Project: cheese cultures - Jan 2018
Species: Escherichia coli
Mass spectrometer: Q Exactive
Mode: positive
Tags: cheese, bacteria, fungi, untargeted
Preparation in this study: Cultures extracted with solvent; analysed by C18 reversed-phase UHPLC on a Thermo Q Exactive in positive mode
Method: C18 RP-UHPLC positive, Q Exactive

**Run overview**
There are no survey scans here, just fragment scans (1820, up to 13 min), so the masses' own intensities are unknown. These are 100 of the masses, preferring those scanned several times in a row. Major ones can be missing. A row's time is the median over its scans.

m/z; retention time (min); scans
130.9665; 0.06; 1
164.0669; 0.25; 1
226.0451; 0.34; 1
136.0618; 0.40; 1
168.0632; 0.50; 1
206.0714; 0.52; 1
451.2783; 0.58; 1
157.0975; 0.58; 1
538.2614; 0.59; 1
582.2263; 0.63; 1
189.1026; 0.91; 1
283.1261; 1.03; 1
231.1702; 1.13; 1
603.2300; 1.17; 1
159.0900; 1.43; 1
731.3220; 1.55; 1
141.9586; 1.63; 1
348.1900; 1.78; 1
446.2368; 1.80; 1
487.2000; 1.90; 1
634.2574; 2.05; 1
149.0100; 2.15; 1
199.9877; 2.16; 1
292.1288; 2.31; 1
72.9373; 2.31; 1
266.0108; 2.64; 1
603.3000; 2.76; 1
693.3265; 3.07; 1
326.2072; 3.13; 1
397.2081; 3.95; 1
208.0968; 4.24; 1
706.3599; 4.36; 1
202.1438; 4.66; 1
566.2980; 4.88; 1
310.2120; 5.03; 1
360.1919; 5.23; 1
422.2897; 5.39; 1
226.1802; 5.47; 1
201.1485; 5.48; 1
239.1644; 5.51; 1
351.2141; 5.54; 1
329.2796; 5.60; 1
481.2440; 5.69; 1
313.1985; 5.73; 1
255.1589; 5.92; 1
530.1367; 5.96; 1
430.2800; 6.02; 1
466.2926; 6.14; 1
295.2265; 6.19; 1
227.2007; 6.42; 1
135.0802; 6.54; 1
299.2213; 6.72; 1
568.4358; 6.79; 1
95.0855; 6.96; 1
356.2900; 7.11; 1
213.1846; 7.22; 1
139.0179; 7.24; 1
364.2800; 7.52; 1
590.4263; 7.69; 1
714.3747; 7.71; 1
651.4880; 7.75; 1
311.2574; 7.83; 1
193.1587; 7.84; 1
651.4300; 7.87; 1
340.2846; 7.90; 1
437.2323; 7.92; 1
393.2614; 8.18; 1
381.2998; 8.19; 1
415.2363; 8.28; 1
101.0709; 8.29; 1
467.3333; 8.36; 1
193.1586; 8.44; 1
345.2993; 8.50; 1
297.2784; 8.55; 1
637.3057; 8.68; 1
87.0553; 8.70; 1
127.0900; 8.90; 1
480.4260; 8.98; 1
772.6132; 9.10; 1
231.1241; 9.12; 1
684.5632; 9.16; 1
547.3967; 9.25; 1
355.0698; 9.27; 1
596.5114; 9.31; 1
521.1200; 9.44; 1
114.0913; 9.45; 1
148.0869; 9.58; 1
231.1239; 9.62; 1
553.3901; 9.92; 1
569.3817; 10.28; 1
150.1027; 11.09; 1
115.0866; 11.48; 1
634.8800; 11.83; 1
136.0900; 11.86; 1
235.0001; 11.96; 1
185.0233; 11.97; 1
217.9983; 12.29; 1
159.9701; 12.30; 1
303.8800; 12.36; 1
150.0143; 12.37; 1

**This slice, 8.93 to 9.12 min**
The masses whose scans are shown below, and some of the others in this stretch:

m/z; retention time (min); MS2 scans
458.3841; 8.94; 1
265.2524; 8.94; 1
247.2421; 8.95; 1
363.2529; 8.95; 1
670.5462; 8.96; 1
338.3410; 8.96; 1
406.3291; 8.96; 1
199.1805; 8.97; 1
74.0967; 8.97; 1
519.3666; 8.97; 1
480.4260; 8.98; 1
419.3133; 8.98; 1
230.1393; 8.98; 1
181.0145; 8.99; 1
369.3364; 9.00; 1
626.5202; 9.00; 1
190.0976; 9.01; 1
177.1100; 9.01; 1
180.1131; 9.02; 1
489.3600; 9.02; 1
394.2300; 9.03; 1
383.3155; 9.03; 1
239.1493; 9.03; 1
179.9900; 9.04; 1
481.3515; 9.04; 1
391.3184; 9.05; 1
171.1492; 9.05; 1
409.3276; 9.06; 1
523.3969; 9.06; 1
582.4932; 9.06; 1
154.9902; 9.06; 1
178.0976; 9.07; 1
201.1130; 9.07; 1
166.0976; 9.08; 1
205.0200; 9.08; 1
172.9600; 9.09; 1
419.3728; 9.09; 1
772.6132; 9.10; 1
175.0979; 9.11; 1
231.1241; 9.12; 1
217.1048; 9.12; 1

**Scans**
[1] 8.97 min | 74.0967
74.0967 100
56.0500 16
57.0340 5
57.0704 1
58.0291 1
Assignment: Best ion formula, uncertain: C4H12N+.

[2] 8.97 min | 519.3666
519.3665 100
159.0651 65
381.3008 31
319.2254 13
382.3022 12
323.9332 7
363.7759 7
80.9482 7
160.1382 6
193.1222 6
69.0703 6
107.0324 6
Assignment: Best ion formula, uncertain: C29H52NaO6+.
Assigned peaks: 519.3665 precursor | 381.3008 C23H41O4+ | 193.1222 C12H17O2+ | 159.0651 C7H11O4+ | 69.0703 C5H9+

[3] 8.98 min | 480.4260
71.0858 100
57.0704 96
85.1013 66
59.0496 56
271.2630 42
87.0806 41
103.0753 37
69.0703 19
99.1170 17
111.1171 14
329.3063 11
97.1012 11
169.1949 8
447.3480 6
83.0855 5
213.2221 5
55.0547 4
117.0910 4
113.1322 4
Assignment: Likely formula C26H54O6 ([M+NH4]+, ion C26H58NO6+). Likely class: Organooxygen compounds.
Chance of each structure for C26H54O6 [M+NH4]+: CCCCCCCCCCCCOCCOCC(C)OCC(C)OCC(C)OCC(C)O (in silico), p=0.12 | none of these, p=0.88
Assigned peaks: 213.2221 C14H29O+ | 169.1949 C12H25+ | 117.0910 C6H13O2+ | 113.1322 C8H17+ | 111.1171 C8H15+ | 103.0753 C5H11O2+ | 99.1170 C7H15+ | 97.1012 C7H13+ | 87.0806 C5H11O+ | 85.1013 C6H13+ | 83.0855 C6H11+ | 71.0858 C5H11+ | 69.0703 C5H9+ | 59.0496 C3H7O+ | 57.0704 C4H9+ | 55.0547 C4H7+

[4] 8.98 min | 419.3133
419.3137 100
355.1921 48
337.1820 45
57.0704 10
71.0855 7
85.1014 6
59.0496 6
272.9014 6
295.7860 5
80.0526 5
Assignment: Likely formula C24H44O4 ([M+Na]+, ion C24H44NaO4+).

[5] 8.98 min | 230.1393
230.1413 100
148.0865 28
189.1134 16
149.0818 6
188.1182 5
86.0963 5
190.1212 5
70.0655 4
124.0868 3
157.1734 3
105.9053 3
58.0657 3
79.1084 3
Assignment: Ion formula C12H16N5+; adduct and structure open. A better scan would help confirm this.
Assigned peaks: 230.1413 precursor | 190.1212 C10H14N4+• | 189.1134 C10H13N4+ loss of C2H3N | 188.1182 C11H14N3+ loss of CH2N2 | 149.0818 C7H9N4+ loss of C5H7N | 148.0865 C8H10N3+ loss of C4H6N2 | 124.0868 C6H10N3+ | 86.0963 C5H12N+ | 70.0655 C4H8N+ | 58.0657 C3H8N+

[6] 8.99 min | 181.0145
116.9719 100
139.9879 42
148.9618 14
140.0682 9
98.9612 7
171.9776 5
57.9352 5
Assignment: Likely inorganic or metal-containing ion.

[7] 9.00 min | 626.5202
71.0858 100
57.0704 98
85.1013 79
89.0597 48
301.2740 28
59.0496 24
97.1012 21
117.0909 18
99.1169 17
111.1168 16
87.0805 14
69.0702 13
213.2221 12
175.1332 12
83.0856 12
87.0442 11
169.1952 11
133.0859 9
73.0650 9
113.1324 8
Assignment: [M+NH4]+ of C33H68O9; a weak lead is CCCCCCCCCCCCCCOCC(C)OCC(C)OCC(C)OCCOCCOCCOCCOCCO or something close to it.
Assigned peaks: 301.2740 C18H37O3+ | 213.2221 C14H29O+ | 175.1332 C9H19O3+ | 169.1952 C12H25+ | 117.0909 C6H13O2+ | 113.1324 C8H17+ | 111.1168 C8H15+ | 99.1169 C7H15+ | 97.1012 C7H13+ | 87.0805 C5H11O+ | 87.0442 C4H7O2+ | 85.1013 C6H13+ | 83.0856 C6H11+ | 73.0650 C4H9O+ | 71.0858 C5H11+ | 69.0702 C5H9+ | 59.0496 C3H7O+ | 57.0704 C4H9+

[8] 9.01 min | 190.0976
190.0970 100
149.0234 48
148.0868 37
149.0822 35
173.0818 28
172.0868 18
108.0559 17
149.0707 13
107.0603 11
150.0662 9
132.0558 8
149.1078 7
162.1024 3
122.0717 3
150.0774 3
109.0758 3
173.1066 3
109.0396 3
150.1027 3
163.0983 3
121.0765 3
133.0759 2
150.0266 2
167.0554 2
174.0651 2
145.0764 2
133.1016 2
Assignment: Likely formula C10H11N3O ([M+H]+, ion C10H12N3O+).

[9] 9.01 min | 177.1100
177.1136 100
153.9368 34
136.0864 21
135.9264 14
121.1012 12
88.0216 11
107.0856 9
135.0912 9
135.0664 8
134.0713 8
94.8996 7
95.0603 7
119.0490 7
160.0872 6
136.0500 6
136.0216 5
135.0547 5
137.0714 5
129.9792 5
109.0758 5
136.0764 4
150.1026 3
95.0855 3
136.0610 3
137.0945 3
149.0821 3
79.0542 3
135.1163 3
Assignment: Fragments with one fitting formula: 109.0758 C6H9N2+, 95.0603 C5H7N2+.

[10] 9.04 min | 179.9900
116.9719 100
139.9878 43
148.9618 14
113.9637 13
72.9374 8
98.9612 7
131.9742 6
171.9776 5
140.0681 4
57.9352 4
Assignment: Likely inorganic or metal-containing ion.

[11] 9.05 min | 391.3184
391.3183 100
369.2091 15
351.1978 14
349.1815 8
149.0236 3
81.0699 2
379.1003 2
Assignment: Ion formula C23H44NaO3+; adduct and structure open. Another ion of the same compound would help confirm this.

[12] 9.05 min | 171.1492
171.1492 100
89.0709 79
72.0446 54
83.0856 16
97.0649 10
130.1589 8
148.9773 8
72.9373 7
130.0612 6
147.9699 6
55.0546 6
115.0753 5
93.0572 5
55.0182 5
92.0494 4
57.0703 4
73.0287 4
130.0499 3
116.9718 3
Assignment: Tentatively 3-Cyclohexyl-1,1-dimethylurea, CN(C)C(=O)NC1CCCCC1 (C9H18N2O, [M+H]+).
Chance of each structure for C9H18N2O [M+H]+: 3-Cyclohexyl-1,1-dimethylurea, CN(C)C(=O)NC1CCCCC1, p=0.57 | none of these, p=0.43
Assigned peaks: 171.1492 precursor | 97.0649 C6H9O+ loss of C3H10N2 | 92.0494 C6H6N+ | 89.0709 C3H9N2O+ loss of C6H10 | 83.0856 C6H11+ loss of C3H8N2O | 72.0446 C3H6NO+ loss of C6H13N | 57.0703 C4H9+ | 55.0546 C4H7+ | 55.0182 C3H3O+

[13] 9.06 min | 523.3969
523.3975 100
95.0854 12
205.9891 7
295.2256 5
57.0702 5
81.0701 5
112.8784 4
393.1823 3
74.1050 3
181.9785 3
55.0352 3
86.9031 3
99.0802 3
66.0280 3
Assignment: Best ion formula, uncertain: C29H56NaO6+.

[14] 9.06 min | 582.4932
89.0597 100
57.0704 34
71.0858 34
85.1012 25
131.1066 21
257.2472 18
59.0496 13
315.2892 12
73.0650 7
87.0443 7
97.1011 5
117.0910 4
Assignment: Likely formula C31H64O8 ([M+NH4]+, ion C31H68NO8+). Likely class: Organooxygen compounds.
Chance of each structure for C31H64O8 [M+NH4]+: CCCCCCCCCCCCOCC(C)OCC(C)OCC(C)OCC(C)OCC(C)OCCOCCO, p=0.09 | CCCCCCCCCCCCCOCC(C)OCC(C)OCC(C)OCC(C)OCCOCCOCCO, p=0.04 | none of these, p=0.87
Assigned peaks: 315.2892 C19H39O3+ | 257.2472 C16H33O2+ | 131.1066 C7H15O2+ | 117.0910 C6H13O2+ | 97.1011 C7H13+ | 87.0443 C4H7O2+ | 85.1012 C6H13+ | 73.0650 C4H9O+ | 71.0858 C5H11+ | 59.0496 C3H7O+ | 57.0704 C4H9+

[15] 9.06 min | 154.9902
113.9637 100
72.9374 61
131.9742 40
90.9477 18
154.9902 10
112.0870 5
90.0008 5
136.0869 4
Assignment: Likely inorganic or metal-containing ion.

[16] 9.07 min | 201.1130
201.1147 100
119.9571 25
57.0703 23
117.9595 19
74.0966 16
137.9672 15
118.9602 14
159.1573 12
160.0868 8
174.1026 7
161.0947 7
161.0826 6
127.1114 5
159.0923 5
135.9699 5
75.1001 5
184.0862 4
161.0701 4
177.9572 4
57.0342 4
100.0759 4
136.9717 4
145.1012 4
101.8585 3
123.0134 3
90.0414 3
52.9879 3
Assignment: Likely inorganic or metal-containing ion. A better scan would help confirm this.

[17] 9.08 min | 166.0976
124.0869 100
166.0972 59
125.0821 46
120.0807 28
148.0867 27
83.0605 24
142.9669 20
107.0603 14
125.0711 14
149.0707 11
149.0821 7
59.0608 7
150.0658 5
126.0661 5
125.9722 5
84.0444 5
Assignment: Likely formula C8H11N3O ([M+H]+, ion C8H12N3O+).
Chance of each structure for C8H11N3O [M+H]+: N-(2,5-dimethylpyrimidin-4-yl)acetamide, CC(=O)Nc1nc(C)ncc1C (in silico), p=0.09 | CC(=O)Nc1cnc(C)nc1C (in silico), p=0.04 | CC(=O)Nc1nc(C)cnc1C (in silico), p=0.04 | none of these, p=0.83
Assigned peaks: 166.0972 precursor | 150.0658 C7H8N3O+ loss of CH4 | 149.0707 C8H9N2O+ loss of NH3 | 148.0867 C8H10N3+ loss of H2O | 126.0661 C5H8N3O+ loss of C3H4 | 125.0711 C6H9N2O+ loss of C2H3N | 124.0869 C6H10N3+ loss of C2H2O | 107.0603 C6H7N2+ loss of C2H5NO | 84.0444 C4H6NO+ loss of C4H6N2 | 83.0605 C4H7N2+ loss of C4H5NO | 59.0608 C2H7N2+

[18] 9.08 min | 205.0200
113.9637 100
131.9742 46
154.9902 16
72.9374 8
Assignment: Likely inorganic or metal-containing ion.

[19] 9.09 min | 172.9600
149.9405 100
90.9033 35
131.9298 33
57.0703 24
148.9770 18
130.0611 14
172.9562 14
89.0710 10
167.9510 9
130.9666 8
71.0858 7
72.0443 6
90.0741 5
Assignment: Likely inorganic or metal-containing ion. A better scan would help confirm this.

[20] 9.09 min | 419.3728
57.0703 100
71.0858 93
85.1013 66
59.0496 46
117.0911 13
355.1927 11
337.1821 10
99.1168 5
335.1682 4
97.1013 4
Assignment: [M+H]+ of C24H50O5; a weak lead is CCCCCCCCCCCCOCC(C)OCC(C)OCC(C)OCC(C)O or something close to it. Likely class: Organooxygen compounds.
Assigned peaks: 117.0911 C6H13O2+ | 99.1168 C7H15+ | 97.1013 C7H13+ | 85.1013 C6H13+ | 71.0858 C5H11+ | 59.0496 C3H7O+ | 57.0703 C4H9+

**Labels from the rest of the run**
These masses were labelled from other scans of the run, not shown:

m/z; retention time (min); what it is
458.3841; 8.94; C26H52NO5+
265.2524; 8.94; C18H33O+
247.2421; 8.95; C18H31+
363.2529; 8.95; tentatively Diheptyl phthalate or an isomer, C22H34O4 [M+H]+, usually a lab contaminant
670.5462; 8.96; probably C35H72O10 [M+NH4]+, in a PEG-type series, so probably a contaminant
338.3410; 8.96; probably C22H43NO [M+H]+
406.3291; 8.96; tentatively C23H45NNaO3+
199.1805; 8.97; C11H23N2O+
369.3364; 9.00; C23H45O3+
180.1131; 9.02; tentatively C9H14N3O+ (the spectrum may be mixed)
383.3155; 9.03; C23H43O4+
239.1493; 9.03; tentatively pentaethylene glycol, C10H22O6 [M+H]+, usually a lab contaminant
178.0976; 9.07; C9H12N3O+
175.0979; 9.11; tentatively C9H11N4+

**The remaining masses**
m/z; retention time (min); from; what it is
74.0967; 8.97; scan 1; tentatively C4H12N+
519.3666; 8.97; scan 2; tentatively C29H52NaO6+
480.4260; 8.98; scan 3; probably C26H54O6 [M+NH4]+
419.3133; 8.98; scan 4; probably C24H44O4 [M+Na]+
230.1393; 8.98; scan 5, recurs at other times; probably C12H16N5+ (perhaps background, or a peak's tail)
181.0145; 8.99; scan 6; probably an inorganic or metal-containing ion
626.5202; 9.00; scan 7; tentatively CCCCCCCCCCCCCCOCC(C)OCC(C)OCC(C)OCCOCCOCCOCCOCCO or an isomer, C33H68O9 [M+NH4]+, usually a lab contaminant
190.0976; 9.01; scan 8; probably C10H11N3O [M+H]+
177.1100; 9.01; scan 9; unassigned
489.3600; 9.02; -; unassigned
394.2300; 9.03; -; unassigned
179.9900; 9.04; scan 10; probably an inorganic or metal-containing ion
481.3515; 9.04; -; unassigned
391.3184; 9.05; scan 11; probably C23H44NaO3+
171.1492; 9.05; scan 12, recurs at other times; tentatively 3-Cyclohexyl-1,1-dimethylurea, C9H18N2O [M+H]+ (perhaps background, or a peak's tail)
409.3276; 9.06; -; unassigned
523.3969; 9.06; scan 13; tentatively C29H56NaO6+
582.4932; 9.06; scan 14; probably C31H64O8 [M+NH4]+, in a PEG-type series, so probably a contaminant
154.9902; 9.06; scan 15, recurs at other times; probably an inorganic or metal-containing ion (perhaps background, or a peak's tail)
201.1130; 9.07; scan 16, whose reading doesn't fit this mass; unassigned
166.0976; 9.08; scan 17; probably C8H11N3O [M+H]+
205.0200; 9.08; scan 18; probably an inorganic or metal-containing ion
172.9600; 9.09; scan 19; probably an inorganic or metal-containing ion
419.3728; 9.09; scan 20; tentatively CCCCCCCCCCCCOCC(C)OCC(C)OCC(C)OCC(C)O or an isomer, C24H50O5 [M+H]+, usually a lab contaminant
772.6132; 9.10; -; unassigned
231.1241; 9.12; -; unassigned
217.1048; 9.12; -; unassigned